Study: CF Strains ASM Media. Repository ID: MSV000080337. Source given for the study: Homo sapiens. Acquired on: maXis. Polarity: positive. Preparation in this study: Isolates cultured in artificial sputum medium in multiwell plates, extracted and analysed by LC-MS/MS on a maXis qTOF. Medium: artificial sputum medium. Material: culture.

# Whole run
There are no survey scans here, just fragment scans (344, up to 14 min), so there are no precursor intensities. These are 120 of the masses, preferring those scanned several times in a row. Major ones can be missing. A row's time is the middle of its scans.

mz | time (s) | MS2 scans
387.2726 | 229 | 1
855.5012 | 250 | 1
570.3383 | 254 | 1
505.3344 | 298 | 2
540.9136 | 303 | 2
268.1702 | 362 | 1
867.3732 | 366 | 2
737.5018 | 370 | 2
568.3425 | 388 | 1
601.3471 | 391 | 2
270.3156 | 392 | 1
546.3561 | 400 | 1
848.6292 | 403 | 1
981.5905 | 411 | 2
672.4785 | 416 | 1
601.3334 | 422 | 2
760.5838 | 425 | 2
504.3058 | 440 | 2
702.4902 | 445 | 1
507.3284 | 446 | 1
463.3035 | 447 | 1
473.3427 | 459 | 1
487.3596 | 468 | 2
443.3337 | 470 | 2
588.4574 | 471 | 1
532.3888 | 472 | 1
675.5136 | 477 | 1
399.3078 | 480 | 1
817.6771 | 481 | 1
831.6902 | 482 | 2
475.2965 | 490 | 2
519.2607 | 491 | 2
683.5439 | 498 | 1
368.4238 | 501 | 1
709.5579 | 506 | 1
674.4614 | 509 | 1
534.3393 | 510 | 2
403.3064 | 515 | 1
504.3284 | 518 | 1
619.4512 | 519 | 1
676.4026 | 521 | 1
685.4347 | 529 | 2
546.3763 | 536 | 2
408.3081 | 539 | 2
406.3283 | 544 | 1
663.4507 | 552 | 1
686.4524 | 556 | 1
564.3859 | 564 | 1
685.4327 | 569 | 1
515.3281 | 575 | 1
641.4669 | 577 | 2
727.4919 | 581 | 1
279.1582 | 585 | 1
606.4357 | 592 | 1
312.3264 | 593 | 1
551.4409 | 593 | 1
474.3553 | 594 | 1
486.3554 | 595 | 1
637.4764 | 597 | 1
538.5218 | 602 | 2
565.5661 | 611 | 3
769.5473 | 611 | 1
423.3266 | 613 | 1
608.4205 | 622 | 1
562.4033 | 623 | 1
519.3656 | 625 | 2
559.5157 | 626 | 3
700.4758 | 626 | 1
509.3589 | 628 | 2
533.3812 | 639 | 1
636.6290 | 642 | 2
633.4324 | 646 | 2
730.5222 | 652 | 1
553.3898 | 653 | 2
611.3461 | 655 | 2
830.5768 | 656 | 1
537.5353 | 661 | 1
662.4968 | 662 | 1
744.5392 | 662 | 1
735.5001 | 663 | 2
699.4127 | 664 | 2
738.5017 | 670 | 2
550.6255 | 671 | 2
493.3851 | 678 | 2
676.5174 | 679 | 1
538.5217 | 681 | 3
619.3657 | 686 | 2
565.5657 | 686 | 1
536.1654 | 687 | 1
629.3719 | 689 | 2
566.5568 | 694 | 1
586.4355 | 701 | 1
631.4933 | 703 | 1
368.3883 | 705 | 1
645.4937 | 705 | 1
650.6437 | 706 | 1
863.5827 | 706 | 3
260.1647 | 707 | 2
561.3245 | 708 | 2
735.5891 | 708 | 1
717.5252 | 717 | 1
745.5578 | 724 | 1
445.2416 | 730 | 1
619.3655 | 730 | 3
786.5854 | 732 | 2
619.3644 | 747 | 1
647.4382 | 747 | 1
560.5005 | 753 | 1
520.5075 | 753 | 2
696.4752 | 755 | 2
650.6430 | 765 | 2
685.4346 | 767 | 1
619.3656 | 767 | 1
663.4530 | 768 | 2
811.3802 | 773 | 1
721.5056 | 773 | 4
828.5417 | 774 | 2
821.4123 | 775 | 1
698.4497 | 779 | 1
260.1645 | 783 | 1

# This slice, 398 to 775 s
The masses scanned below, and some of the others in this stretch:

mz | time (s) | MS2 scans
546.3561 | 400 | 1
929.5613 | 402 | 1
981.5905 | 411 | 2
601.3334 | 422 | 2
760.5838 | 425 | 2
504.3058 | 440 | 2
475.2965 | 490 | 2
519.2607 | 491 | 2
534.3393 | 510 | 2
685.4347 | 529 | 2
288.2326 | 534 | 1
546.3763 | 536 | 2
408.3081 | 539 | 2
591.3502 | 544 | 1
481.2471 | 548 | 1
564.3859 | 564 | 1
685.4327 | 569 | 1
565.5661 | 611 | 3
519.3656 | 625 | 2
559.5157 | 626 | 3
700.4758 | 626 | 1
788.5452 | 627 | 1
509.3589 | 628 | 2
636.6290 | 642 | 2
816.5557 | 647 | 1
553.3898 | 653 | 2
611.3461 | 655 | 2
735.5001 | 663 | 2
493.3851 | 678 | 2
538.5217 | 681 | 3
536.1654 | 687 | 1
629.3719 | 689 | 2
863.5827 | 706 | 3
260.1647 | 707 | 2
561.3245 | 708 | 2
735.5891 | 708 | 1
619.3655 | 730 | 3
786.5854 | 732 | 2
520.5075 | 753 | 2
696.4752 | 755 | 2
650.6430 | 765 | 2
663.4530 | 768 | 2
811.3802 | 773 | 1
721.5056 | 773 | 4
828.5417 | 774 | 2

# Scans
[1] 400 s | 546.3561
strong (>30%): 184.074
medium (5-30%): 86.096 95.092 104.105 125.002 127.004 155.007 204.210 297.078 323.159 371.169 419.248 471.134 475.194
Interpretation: Tentatively the lipid LPC 20:3 (C28H52NO7P, [M+H]+).
Assigned peaks:
86.096 = C5H12N+
127.004 = C5H3O4+
184.074 = C5H15NO4P+
323.159 = C14H28O6P+

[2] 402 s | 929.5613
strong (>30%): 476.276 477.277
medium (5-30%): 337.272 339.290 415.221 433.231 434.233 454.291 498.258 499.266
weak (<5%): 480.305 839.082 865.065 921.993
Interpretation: Likely the lipid LPE 16:0 (C21H44NO7P, [2M+Na]+). This ion alone may not settle the call.

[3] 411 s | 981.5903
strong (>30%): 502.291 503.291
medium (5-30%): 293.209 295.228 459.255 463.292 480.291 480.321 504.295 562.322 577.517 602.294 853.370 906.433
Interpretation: Likely the lipid LPE 18:1 (C23H46NO7P, [2M+Na]+). This ion alone may not settle the call.

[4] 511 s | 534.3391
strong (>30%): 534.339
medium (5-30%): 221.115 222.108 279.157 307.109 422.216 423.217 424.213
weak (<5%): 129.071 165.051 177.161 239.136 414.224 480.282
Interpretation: Small ions: 129.071 C10H9+.

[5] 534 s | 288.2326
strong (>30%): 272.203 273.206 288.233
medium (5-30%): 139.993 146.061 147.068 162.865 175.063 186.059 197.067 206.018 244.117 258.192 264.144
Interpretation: Ion formula probably C19H30NO+. Some main peaks are unassigned, so the spectrum may be mixed.

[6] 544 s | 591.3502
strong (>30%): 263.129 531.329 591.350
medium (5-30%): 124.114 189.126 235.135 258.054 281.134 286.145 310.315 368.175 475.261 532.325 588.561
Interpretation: Precursor loses C2H4O2 to 531.329.

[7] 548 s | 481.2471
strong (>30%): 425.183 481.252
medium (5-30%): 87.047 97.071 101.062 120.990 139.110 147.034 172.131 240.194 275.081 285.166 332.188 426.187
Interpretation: Precursor loses C4H8 to 425.183.

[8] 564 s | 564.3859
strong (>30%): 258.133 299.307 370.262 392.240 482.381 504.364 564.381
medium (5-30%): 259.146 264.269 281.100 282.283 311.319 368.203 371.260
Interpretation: Precursor loses C2H4O2 to 504.364.

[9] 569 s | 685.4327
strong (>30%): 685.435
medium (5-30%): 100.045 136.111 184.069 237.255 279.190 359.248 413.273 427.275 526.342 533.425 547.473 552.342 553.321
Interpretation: Ion formula C42H63NaO4P+; adduct and structure open. This ion alone may not settle the call.

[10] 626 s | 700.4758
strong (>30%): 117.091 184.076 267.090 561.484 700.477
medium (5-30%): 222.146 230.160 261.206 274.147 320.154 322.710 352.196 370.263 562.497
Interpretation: Unknown.

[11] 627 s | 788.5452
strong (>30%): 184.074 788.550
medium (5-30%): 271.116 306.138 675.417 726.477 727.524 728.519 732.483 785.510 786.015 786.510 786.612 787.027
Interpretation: Ion formula probably C42H79NO10P+. Class: Glycerophospholipids.
Assigned peaks:
271.116 = C13H19O6+
727.524 = C41H76O8P+ (loss of CH3NO2)
728.519 = C40H75NO8P+ (loss of C2H4O2)
732.483 = C38H71NO10P+ (loss of C4H8)
788.550 = C42H79NO10P+ precursor

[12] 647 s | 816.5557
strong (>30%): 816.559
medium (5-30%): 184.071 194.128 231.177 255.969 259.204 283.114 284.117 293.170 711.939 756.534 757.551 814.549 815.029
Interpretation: Ion formula probably C47H79NO8P+.
Assigned peaks:
259.204 = C18H27O+
283.114 = C21H15O+
756.534 = C45H75NO6P+ (loss of C2H4O2)
757.551 = C46H78O6P+ (loss of CHNO2)
816.559 = C47H79NO8P+ precursor

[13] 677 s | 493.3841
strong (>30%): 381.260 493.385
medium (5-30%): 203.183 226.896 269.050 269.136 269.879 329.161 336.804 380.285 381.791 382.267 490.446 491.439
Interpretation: Ion formula probably C28H54NaO5+. A better scan would help confirm this.

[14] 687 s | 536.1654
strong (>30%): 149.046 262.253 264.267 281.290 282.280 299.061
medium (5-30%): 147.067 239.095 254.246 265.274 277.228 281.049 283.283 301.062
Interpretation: No confident match or formula.

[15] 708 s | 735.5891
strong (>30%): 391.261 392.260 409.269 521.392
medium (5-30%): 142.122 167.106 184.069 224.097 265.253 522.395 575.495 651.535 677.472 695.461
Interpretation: Tentative formulas, best first: C43H79N2O7+, score 0.10.

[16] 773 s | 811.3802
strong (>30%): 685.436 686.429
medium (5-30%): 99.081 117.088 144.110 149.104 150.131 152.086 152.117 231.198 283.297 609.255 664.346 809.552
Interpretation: Small ions: 99.081 C6H11O+.

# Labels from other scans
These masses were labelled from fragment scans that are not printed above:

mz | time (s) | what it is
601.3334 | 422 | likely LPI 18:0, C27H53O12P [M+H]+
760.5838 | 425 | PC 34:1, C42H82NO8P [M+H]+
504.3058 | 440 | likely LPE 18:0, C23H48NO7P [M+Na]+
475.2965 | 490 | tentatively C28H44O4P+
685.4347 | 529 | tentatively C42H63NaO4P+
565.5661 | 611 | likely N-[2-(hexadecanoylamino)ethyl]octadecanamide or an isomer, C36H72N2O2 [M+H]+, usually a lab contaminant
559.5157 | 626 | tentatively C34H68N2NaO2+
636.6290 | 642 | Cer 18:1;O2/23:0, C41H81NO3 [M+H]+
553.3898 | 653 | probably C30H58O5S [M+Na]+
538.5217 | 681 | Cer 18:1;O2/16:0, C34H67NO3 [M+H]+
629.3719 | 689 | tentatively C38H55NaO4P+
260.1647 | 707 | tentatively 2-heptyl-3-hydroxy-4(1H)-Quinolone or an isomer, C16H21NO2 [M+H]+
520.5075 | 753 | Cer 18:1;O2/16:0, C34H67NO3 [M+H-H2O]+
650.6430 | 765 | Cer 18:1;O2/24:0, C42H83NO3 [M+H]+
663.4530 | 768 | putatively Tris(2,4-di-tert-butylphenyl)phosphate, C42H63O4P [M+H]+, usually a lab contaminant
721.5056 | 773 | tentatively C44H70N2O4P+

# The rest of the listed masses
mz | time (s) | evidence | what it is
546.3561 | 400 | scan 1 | tentatively LPC 20:3, C28H52NO7P [M+H]+
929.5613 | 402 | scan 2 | likely LPE 16:0, C21H44NO7P [2M+Na]+
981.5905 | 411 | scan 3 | likely LPE 18:1, C23H46NO7P [2M+Na]+
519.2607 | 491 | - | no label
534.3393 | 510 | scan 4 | no label
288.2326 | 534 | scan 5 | tentatively C19H30NO+ (the spectrum may be mixed)
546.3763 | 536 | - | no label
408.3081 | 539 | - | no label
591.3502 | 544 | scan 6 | no label
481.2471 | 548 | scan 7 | no label
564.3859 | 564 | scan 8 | no label
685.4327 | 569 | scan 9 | probably C42H63NaO4P+
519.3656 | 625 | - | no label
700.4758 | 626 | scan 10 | no label
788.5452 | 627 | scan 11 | tentatively C42H79NO10P+
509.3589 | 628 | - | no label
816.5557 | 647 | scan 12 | tentatively C47H79NO8P+
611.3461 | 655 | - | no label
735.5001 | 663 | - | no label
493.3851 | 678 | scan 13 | tentatively C28H54NaO5+
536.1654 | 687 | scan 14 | no label
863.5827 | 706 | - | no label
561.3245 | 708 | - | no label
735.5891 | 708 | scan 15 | no label
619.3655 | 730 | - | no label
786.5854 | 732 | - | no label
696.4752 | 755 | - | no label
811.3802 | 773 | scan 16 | no label
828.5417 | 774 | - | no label